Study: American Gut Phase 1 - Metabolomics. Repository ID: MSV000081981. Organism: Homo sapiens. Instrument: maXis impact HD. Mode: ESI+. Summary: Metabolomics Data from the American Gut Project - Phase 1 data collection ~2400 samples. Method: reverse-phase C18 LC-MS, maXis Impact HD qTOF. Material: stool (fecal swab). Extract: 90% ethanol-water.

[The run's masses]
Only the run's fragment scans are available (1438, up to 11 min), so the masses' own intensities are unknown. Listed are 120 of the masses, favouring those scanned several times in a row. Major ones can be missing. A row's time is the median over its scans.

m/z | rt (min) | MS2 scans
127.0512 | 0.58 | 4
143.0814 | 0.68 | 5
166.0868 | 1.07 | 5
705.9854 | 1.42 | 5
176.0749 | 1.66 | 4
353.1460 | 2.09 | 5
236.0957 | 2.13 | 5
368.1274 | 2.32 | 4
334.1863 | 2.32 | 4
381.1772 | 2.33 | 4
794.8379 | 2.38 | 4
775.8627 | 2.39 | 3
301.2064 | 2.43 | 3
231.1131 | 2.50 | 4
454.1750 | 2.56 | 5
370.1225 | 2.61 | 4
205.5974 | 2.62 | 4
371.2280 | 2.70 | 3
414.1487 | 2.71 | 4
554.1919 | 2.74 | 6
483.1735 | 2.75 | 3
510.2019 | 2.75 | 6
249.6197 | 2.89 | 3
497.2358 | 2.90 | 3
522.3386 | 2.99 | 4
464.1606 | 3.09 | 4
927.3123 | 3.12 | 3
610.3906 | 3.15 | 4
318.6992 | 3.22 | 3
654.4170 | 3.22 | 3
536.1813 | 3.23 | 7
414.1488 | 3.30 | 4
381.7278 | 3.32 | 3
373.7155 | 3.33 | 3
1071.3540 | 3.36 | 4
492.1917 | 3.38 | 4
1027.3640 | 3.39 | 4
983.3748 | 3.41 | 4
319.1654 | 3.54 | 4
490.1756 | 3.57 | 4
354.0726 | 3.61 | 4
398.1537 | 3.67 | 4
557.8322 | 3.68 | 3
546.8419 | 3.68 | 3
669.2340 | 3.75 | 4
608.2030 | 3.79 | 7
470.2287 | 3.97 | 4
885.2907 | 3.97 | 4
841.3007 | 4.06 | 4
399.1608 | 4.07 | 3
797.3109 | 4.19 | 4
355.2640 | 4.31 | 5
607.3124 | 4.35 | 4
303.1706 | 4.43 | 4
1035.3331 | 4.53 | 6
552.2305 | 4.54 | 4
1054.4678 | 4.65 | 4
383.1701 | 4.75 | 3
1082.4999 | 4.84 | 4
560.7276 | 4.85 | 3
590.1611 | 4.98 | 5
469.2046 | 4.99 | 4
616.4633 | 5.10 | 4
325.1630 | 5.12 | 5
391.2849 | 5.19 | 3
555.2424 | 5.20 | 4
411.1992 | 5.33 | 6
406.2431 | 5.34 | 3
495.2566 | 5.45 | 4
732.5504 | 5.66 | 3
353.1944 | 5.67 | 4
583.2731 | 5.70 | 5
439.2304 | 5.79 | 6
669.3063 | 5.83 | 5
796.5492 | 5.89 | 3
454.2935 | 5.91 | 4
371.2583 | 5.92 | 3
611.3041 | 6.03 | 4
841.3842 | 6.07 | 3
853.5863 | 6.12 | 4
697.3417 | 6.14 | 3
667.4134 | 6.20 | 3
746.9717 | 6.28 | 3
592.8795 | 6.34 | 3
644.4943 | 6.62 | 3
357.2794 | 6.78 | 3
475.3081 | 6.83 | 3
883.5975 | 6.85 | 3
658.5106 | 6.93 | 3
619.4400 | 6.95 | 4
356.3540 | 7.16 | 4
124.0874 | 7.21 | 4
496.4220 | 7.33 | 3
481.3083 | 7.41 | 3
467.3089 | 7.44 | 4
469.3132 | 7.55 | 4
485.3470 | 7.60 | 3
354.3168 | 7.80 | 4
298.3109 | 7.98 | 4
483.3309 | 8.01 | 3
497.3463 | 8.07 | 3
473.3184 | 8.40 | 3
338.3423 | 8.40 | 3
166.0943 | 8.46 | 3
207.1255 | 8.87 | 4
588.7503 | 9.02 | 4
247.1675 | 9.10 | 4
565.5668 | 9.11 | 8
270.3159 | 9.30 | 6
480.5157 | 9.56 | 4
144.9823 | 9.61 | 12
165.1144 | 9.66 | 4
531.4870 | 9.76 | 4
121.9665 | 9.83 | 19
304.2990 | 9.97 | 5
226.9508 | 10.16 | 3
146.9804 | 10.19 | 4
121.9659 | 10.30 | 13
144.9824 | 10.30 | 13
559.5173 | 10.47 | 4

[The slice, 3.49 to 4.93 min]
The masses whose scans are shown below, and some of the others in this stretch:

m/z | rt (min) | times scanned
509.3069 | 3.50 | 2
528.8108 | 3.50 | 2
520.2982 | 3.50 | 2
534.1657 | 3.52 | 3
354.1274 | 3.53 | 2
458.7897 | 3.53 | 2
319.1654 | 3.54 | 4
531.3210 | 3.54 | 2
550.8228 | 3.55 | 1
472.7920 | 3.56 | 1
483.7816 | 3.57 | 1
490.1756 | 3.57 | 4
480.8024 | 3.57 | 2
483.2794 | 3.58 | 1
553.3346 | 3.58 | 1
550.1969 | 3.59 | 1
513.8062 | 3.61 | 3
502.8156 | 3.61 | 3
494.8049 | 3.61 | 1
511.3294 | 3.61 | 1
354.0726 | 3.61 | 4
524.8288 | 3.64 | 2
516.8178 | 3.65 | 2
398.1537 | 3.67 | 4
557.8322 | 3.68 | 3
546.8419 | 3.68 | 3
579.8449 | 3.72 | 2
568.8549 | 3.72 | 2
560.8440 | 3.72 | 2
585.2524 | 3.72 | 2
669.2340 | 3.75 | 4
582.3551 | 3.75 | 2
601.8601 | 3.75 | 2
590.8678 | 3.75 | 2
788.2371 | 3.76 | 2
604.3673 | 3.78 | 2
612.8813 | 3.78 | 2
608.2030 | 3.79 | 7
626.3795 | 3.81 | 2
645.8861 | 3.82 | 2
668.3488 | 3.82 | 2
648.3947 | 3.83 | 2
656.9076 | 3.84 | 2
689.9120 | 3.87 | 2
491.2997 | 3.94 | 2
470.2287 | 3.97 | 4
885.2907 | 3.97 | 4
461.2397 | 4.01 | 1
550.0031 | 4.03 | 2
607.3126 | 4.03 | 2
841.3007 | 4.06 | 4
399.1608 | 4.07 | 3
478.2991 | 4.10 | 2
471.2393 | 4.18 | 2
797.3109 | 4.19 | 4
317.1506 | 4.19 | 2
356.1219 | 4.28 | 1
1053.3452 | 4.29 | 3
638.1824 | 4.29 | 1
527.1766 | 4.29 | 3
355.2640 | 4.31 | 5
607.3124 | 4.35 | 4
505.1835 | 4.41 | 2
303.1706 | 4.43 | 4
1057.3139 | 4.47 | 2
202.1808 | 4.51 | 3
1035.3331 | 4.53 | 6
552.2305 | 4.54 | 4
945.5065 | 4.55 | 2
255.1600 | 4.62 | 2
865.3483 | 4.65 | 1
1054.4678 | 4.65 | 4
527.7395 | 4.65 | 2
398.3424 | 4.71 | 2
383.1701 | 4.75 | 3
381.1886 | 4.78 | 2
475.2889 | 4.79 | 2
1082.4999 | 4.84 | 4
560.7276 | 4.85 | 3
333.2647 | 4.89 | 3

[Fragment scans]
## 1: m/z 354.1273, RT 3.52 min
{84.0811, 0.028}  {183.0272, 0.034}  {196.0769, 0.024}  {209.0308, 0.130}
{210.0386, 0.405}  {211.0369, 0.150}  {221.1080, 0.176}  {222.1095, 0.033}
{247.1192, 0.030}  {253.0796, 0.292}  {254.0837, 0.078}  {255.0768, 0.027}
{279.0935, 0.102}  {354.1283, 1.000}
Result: Likely formula C19H19N3O2S ([M+H]+, ion C19H20N3O2S+). Likely class: Benzothiazepines.
Peak formulas, by exact mass:
  84.0811: C5H10N+
  221.1080: C15H13N2+
  253.0796: C15H13N2S+
  279.0935: C17H15N2S+ loss of C2H5NO2
  354.1283: C19H20N3O2S+ precursor
Possible structures for C19H19N3O2S [M+H]+ (probability):
  O=C(O)CN1CCN(C2=Nc3ccccc3Sc3ccccc32)CC1 (in silico) (0.21)
  not listed (0.79)

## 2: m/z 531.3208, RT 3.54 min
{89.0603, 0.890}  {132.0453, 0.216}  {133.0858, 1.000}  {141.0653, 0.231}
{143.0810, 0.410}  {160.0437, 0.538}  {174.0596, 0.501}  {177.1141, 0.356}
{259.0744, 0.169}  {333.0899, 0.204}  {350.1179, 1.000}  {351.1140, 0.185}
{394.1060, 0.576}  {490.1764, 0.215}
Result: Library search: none. Formula: undetermined. Fragments with one fitting formula: 143.0810 C6H11N2O2+, 141.0653 C6H9N2O2+, 89.0603 C4H9O2+.

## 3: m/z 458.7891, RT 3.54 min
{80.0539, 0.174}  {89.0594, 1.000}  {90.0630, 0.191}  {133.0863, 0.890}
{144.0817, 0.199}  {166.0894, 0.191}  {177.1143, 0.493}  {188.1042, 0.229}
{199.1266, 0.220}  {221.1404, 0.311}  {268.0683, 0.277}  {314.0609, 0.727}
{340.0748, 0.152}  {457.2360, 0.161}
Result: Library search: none. Formula: undetermined. Fragments with one fitting formula: 133.0863 C6H13O3+, 89.0594 C4H9O2+.

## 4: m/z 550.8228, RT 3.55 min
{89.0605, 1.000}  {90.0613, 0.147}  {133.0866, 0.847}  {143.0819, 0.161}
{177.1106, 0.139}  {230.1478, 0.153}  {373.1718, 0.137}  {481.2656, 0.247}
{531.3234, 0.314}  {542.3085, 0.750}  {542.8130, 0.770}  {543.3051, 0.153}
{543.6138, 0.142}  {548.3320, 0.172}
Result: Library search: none. Formula: undetermined. Fragments with one fitting formula: 133.0866 C6H13O3+, 89.0605 C4H9O2+.

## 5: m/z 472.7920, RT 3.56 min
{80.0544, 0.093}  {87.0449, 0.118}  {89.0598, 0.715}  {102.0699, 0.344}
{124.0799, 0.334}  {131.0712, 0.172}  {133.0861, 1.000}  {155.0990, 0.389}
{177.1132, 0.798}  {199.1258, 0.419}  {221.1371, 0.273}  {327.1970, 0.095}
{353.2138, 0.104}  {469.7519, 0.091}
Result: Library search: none. Formula: undetermined. Fragments with one fitting formula: 133.0861 C6H13O3+, 89.0598 C4H9O2+.

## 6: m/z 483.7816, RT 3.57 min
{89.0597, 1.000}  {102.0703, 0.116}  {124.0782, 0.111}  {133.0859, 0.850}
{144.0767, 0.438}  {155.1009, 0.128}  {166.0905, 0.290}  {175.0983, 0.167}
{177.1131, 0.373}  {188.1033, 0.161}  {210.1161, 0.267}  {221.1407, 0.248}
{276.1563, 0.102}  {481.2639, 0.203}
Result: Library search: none. Formula: undetermined. Fragments with one fitting formula: 133.0859 C6H13O3+, 89.0597 C4H9O2+.

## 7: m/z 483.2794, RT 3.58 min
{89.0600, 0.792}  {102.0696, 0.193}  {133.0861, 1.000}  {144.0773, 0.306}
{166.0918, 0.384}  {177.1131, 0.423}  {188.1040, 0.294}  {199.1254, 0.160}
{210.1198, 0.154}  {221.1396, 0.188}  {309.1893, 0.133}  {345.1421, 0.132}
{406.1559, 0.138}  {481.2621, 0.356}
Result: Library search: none. Formula: undetermined. Fragments with one fitting formula: 133.0861 C6H13O3+, 89.0600 C4H9O2+.

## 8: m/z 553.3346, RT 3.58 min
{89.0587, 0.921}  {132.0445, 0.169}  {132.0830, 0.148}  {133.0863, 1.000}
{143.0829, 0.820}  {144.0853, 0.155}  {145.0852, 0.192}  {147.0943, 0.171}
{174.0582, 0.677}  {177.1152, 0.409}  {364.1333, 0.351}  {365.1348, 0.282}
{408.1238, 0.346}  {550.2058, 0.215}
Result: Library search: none. Formula: undetermined. Fragments with one fitting formula: 133.0863 C6H13O3+, 89.0587 C4H9O2+.

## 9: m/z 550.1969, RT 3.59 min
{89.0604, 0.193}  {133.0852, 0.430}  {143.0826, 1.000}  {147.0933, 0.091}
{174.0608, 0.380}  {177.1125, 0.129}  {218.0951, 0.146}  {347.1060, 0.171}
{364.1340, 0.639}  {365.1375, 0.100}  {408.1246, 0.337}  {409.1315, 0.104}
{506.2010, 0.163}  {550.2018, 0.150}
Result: Best ion formula, uncertain: C24H32N5O8S+.
Peak formulas, by exact mass:
  89.0604: C4H9O2+
  133.0852: C6H13O3+
  347.1060: C17H19N2O4S+
  550.2018: C24H32N5O8S+ precursor
Possible structures for C24H31N5O8S [M+H]+ (probability):
  CCN1CCN(C(=O)NC(C(=O)NC(C(=O)OC)C2NC(C(=O)O)C(C)(C)S2)c2ccccc2)C(=O)C1=O (0.08)
  CCN1CCN(C(=O)NC(C(=O)NC(C(=O)O)C2NC(C(=O)OC)C(C)(C)S2)c2ccccc2)C(=O)C1=O (in silico) (0.08)
  CCN1CCN(C(=O)NC(C(=O)NC(C(=O)O)C2SC(C)(C)C(C(=O)O)N2C)c2ccccc2)C(=O)C1=O (in silico) (0.04)
  not listed (0.80)

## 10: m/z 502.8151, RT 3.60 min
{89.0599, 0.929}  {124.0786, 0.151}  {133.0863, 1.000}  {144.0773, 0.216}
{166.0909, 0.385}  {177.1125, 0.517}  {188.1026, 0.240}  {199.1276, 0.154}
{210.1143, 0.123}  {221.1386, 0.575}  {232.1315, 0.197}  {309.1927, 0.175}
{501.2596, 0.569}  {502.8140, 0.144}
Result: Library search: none. Formula: undetermined. Fragments with one fitting formula: 133.0863 C6H13O3+, 89.0599 C4H9O2+.

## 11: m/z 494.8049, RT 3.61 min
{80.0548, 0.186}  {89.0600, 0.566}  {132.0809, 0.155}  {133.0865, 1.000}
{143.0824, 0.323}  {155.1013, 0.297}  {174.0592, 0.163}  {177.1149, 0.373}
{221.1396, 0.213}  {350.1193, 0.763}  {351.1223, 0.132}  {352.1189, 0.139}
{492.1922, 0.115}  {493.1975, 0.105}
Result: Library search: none. Formula: undetermined. Fragments with one fitting formula: 133.0865 C6H13O3+, 132.0809 C9H10N+, 89.0600 C4H9O2+.

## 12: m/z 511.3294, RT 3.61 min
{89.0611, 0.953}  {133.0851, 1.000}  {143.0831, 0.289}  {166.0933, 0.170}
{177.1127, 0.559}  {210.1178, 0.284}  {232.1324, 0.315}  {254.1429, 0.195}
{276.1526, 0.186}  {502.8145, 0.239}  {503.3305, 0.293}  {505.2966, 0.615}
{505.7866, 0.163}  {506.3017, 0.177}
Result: Best ion formula, uncertain: C28H47O8+. This scan alone may not settle the call.

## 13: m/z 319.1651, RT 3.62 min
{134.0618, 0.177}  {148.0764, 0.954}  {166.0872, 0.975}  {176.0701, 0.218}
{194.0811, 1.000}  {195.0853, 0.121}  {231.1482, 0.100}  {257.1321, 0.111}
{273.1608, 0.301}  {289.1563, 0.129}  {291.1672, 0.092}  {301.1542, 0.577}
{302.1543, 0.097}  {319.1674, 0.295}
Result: Best ion formula, uncertain: C17H23N2O4+. This scan alone may not settle the call.

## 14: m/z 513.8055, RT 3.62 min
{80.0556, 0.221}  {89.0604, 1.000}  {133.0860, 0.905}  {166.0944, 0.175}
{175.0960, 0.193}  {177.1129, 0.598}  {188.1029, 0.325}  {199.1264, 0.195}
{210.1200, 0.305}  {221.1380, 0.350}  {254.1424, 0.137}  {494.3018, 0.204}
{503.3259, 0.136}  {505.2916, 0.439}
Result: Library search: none. Formula: undetermined. Fragments with one fitting formula: 133.0860 C6H13O3+, 89.0604 C4H9O2+.

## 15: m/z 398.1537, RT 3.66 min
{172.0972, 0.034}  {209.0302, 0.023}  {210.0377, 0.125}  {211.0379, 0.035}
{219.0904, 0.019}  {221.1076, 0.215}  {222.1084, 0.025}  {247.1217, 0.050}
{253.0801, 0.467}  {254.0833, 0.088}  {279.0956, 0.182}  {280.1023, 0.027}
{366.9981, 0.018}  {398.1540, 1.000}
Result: [M+H]+ of C21H23N3O3S, probably O=C(O)COCCN1CCN(C2=Nc3ccccc3Sc3ccccc32)CC1. Likely class: Benzothiazepines.
Peak formulas, by exact mass:
  172.0972: C8H14NO3+
  210.0377: C13H8NS+ from *C1=Nc2ccccc2Sc2ccccc21
  211.0379: C13H7O3+
  219.0904: C15H11N2+
  221.1076: C15H13N2+
  247.1217: C17H15N2+
  253.0801: C15H13N2S+
  279.0956: C17H15N2S+
  398.1540: C21H24N3O3S+ precursor
Possible structures for C21H23N3O3S [M+H]+ (probability):
  O=C(O)COCCN1CCN(C2=Nc3ccccc3Sc3ccccc32)CC1 (0.72)
  not listed (0.28)

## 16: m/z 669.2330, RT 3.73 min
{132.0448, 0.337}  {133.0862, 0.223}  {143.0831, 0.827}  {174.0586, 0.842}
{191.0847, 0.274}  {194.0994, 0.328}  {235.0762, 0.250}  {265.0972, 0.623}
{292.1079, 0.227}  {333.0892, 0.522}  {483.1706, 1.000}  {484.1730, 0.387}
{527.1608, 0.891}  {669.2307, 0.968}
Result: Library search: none. Formula: undetermined. Fragments with one fitting formula: 133.0862 C6H13O3+.

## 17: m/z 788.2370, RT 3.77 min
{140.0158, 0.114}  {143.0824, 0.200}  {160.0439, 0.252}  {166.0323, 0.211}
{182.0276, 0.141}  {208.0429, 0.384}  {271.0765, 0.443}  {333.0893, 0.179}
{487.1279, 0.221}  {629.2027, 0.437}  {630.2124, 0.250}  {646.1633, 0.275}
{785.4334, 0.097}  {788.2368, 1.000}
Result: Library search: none. Formula: undetermined.

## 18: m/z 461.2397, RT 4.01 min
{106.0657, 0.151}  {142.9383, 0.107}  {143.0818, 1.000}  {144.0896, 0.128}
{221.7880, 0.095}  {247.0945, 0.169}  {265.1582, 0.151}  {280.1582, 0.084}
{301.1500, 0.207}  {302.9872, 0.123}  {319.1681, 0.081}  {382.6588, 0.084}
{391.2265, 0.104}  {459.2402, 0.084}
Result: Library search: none. Formula: undetermined. Fragments with one fitting formula: 106.0657 C7H8N+.

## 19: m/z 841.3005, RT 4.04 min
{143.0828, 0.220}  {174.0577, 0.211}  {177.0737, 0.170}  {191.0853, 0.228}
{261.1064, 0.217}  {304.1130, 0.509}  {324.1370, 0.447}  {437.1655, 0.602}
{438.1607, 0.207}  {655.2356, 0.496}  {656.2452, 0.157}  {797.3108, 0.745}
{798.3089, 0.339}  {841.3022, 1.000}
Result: Best ion formula, uncertain: C38H49N8O10S2+.
Peak formulas, by exact mass:
  174.0577: C7H12NO2S+
  797.3108: C37H49N8O8S2+ loss of CO2
  841.3022: C38H49N8O10S2+ precursor
Possible structures for C38H48N8O10S2 [M+H]+ (probability):
  CCN1CCN(C(=O)NC(C(=O)NC(C(=O)NC(C(=O)NCC2NC(C(=O)O)C(C)(C)S2)c2ccccc2)C2NC(C(=O)O)C(C)(C)S2)c2ccccc2)C(=O)C1=O (in silico) (0.15)
  not listed (0.85)

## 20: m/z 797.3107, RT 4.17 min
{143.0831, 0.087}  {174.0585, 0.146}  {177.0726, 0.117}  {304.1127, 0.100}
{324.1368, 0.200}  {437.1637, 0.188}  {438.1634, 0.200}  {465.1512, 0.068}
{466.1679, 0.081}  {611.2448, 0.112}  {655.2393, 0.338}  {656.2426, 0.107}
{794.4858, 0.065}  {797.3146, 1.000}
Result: Best ion formula, uncertain: C40H50N6NaO6S2+. Another ion of the same compound would help confirm this.

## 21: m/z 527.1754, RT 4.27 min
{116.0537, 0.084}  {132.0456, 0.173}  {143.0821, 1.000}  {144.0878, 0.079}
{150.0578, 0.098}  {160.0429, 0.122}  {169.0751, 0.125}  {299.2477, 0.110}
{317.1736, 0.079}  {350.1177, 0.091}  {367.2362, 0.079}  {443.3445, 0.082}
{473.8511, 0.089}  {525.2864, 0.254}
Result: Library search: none. Formula: undetermined.

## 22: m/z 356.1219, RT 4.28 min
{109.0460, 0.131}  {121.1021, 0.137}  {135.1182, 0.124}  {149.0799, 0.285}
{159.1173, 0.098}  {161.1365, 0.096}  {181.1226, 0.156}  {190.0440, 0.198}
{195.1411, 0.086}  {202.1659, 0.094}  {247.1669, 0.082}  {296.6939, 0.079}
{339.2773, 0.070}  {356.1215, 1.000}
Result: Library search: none. Tentative formulas, best first: C16H20F2N3O2S+ 0.27.

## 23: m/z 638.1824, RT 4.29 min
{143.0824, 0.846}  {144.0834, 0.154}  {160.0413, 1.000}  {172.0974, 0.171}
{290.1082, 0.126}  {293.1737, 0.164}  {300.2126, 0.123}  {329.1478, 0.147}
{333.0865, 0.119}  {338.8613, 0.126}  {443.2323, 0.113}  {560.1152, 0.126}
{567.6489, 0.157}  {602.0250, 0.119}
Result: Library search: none. Formula: undetermined. Fragments with one fitting formula: 172.0974 C8H14NO3+.

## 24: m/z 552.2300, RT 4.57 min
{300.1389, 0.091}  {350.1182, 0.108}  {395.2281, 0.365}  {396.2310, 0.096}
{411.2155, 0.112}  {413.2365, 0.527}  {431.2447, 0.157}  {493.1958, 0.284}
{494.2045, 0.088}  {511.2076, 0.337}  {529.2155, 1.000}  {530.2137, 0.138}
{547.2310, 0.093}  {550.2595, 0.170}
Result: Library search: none. Formula: undetermined.

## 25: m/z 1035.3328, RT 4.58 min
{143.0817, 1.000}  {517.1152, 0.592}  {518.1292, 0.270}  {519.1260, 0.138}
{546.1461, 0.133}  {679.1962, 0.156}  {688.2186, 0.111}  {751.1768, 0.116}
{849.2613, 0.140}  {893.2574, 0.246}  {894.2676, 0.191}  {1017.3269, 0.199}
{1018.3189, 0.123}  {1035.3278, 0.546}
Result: Best ion formula, uncertain: C46H55N10O14S2+. Likely class: Peptidomimetics.
Peak formulas, by exact mass:
  143.0817: C6H11N2O2+
  1017.3269: C46H53N10O13S2+ loss of H2O
  1035.3278: C46H55N10O14S2+ precursor
Possible structures for C46H54N10O14S2 [M+H]+ (probability):
  CCN1CCN(C(=O)NC(C(=O)NC2C(=O)N3C2SC(C)(C)C3C(=O)N2C(C(NC(=O)C(NC(=O)N3CCN(CC)C(=O)C3=O)c3ccccc3)C(=O)O)SC(C)(C)C2C(=O)O)c2ccccc2)C(=O)C1=O (0.38)
  not listed (0.62)

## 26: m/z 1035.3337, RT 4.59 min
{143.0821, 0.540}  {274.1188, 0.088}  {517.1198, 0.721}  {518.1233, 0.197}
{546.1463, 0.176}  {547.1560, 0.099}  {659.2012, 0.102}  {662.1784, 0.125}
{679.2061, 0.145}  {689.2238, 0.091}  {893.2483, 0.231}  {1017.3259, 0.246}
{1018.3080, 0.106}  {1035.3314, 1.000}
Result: [M+H]+ of C46H54N10O14S2; probably CCN1CCN(C(=O)NC(C(=O)NC2C(=O)N3C2SC(C)(C)C3C(=O)N2C(C(NC(=O)C(NC(=O)N3CCN(CC)C(=O)C3=O)c3ccccc3)C(=O)O)SC(C)(C)C2C(=O)O)c2ccccc2)C(=O)C1=O or a near isomer. Likely class: Peptidomimetics.
Peak formulas, by exact mass:
  143.0821: C6H11N2O2+
  1017.3259: C46H53N10O13S2+ loss of H2O
  1018.3080: C46H52N9O14S2+ loss of NH3
  1035.3314: C46H55N10O14S2+ precursor

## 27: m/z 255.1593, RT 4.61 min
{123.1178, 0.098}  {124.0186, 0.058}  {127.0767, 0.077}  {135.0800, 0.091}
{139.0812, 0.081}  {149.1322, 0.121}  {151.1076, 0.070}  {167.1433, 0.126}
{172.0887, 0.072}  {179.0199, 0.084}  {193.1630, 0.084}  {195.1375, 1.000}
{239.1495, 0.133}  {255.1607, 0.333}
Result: Best ion formula, uncertain: C14H23O4+.
Peak formulas, by exact mass:
  135.0800: C9H11O+
  149.1322: C11H17+
  167.1433: C11H19O+ loss of C3H4O3
  195.1375: C12H19O2+ loss of C2H4O2
  255.1607: C14H23O4+ precursor

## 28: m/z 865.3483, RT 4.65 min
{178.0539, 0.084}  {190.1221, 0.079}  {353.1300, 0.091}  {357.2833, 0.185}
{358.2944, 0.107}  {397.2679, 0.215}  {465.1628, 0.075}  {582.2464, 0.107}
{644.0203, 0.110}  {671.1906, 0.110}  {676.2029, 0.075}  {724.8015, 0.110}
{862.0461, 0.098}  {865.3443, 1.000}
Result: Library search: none. Formula: undetermined.

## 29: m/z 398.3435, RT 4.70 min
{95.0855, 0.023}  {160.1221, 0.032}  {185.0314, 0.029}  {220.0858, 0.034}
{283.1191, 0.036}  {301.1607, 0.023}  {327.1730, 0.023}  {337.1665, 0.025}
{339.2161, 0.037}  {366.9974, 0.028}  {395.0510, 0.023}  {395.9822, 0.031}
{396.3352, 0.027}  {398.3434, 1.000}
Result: Best ion formula, uncertain: C27H44NO+. This scan alone may not settle the call.

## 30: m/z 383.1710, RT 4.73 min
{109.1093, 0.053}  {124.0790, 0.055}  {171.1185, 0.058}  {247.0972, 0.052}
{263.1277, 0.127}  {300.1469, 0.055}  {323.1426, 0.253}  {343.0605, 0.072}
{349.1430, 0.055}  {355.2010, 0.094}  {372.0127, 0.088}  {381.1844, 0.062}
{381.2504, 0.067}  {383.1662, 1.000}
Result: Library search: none. Formula: undetermined.

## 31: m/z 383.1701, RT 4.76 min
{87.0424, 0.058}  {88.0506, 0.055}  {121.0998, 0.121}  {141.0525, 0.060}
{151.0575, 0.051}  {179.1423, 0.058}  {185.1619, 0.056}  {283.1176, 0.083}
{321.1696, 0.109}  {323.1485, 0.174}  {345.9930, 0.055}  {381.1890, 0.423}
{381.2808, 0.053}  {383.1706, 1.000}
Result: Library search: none. Formula: undetermined. Losses from the precursor: C2H4O2 to 323.1485.

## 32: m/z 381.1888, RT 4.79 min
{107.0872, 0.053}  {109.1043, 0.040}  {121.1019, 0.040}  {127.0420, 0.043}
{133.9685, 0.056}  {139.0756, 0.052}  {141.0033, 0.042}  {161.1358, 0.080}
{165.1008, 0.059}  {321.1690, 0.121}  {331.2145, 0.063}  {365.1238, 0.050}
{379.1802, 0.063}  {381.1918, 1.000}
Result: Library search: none. Formula: undetermined. Fragments with one fitting formula: 121.1019 C9H13+.

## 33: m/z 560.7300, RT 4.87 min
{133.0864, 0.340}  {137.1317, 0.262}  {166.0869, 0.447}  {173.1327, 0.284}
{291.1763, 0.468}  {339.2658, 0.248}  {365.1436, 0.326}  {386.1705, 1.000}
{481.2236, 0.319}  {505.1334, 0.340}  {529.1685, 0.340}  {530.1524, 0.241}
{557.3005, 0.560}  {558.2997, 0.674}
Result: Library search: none. Formula: undetermined. Fragments with one fitting formula: 173.1327 C13H17+, 166.0869 C9H12NO2+, 137.1317 C10H17+, 133.0864 C6H13O3+.

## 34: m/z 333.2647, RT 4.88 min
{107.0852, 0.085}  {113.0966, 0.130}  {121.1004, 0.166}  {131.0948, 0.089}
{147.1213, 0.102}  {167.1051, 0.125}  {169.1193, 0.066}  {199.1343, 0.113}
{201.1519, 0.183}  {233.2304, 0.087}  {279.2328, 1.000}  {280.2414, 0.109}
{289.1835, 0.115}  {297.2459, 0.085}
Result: Best ion formula, uncertain: C18H37O5+. This scan alone may not settle the call.
Peak formulas, by exact mass:
  107.0852: C8H11+
  113.0966: C7H13O+
  121.1004: C9H13+
  279.2328: C18H31O2+ loss of 3 H2O
Possible structures for C18H36O5 [M+H]+ (probability):
  Isophloionolic acid, O=C(O)CCCCCCCC(O)C(O)CCCCCCCCO (0.07)
  9,10,12-trihydroxyoctadecanoic acid, CCCCCCC(O)CC(O)C(O)CCCCCCCC(=O)O (0.03)
  9,10,13-trihydroxystearic acid, CCCCCC(O)CCC(O)C(O)CCCCCCCC(=O)O (0.03)
  not listed (0.87)

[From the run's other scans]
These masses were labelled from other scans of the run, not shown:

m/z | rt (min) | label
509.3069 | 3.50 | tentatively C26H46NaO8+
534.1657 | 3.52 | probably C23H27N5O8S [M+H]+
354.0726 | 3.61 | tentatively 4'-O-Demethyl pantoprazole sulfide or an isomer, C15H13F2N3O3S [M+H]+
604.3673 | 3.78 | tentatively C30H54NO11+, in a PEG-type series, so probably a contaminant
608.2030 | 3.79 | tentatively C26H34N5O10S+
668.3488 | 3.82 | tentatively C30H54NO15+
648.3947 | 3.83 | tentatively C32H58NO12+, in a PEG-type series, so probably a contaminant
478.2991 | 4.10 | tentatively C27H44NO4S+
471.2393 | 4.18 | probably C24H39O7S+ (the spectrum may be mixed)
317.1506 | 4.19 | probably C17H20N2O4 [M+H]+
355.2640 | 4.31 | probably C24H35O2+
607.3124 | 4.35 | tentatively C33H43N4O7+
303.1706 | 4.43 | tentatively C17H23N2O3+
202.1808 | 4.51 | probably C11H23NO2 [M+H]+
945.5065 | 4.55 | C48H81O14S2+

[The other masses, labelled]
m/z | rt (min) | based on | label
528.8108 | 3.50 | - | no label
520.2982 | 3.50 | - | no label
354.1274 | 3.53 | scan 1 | probably C19H19N3O2S [M+H]+
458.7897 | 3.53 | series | likely an ethoxylated polymer, one of a series with steps of C2H4O
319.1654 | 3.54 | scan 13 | tentatively C17H23N2O4+
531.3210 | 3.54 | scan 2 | no label
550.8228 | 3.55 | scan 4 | no label
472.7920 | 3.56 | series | likely an ethoxylated polymer, one of a series with steps of C2H4O
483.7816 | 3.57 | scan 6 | no label
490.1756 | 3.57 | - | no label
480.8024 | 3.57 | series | likely an ethoxylated polymer, one of a series with steps of C2H4O
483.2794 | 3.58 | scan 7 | no label
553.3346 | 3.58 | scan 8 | no label
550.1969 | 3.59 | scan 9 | tentatively C24H32N5O8S+
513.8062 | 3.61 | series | likely an ethoxylated polymer, one of a series with steps of C2H4O
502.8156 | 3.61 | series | likely an ethoxylated polymer, one of a series with steps of C2H4O
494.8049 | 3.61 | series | likely an ethoxylated polymer, one of a series with steps of C2H4O
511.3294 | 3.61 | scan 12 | tentatively C28H47O8+
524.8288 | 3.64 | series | likely an ethoxylated polymer, one of a series with steps of C2H4O
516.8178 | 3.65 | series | likely an ethoxylated polymer, one of a series with steps of C2H4O
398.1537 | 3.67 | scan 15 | likely O=C(O)COCCN1CCN(C2=Nc3ccccc3Sc3ccccc32)CC1, C21H23N3O3S [M+H]+
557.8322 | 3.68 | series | likely an ethoxylated polymer, one of a series with steps of C2H4O
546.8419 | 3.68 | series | likely an ethoxylated polymer, one of a series with steps of C2H4O
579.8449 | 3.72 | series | likely an ethoxylated polymer, one of a series with steps of C2H4O
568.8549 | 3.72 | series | likely an ethoxylated polymer, one of a series with steps of C2H4O
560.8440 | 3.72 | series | likely an ethoxylated polymer, one of a series with steps of C2H4O
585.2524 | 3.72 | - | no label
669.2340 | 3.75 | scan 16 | no label
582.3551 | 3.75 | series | likely an ethoxylated polymer, one of a series with steps of C2H4O
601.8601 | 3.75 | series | likely an ethoxylated polymer, one of a series with steps of C2H4O
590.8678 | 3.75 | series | likely an ethoxylated polymer, one of a series with steps of C2H4O
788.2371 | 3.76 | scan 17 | no label
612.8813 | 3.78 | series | likely an ethoxylated polymer, one of a series with steps of C2H4O
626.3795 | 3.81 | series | likely an ethoxylated polymer, one of a series with steps of C2H4O
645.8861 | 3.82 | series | likely an ethoxylated polymer, one of a series with steps of C2H4O
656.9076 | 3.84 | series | likely an ethoxylated polymer, one of a series with steps of C2H4O
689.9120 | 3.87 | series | likely an ethoxylated polymer, one of a series with steps of C2H4O
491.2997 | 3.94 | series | likely an ethoxylated polymer, one of a series with steps of C2H4O
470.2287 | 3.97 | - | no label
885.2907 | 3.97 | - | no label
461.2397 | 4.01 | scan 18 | no label
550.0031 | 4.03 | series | likely an ethoxylated polymer, one of a series with steps of C2H4O
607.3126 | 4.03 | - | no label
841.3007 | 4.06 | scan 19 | tentatively C38H49N8O10S2+
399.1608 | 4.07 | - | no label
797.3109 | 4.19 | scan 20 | tentatively C40H50N6NaO6S2+
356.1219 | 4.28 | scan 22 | no label
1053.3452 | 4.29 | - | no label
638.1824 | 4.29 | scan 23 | no label
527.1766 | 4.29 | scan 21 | no label
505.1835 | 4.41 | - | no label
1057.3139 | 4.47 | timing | probably [M+Na]+ of the molecule that gives 1035.3331 (C46H54N10O14S2)
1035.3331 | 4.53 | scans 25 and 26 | likely CCN1CCN(C(=O)NC(C(=O)NC2C(=O)N3C2SC(C)(C)C3C(=O)N2C(C(NC(=O)C(NC(=O)N3CCN(CC)C(=O)C3=O)c3ccccc3)C(=O)O)SC(C)(C)C2C(=O)O)c2ccccc2)C(=O)C1=O or an isomer, C46H54N10O14S2 [M+H]+
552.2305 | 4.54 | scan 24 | no label
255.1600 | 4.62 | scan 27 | tentatively C14H23O4+
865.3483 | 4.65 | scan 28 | no label
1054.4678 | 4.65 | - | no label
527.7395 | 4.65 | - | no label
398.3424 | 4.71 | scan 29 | tentatively C27H44NO+
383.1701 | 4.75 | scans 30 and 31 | no label
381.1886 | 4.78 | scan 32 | no label
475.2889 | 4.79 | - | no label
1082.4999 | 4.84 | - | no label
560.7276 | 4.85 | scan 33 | no label
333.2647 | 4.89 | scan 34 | tentatively C18H37O5+

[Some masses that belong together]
- At 4.53 min, 2 masses probably come from one molecule, likely CCN1CCN(C(=O)NC(C(=O)NC2C(=O)N3C2SC(C)(C)C3C(=O)N2C(C(NC(=O)C(NC(=O)N3CCN(CC)C(=O)C3=O)c3ccccc3)C(=O)O)SC(C)(C)C2C(=O)O)c2ccccc2)C(=O)C1=O or an isomer (C46H54N10O14S2): 1035.3331 [M+H]+ and 1057.3139 [M+Na]+.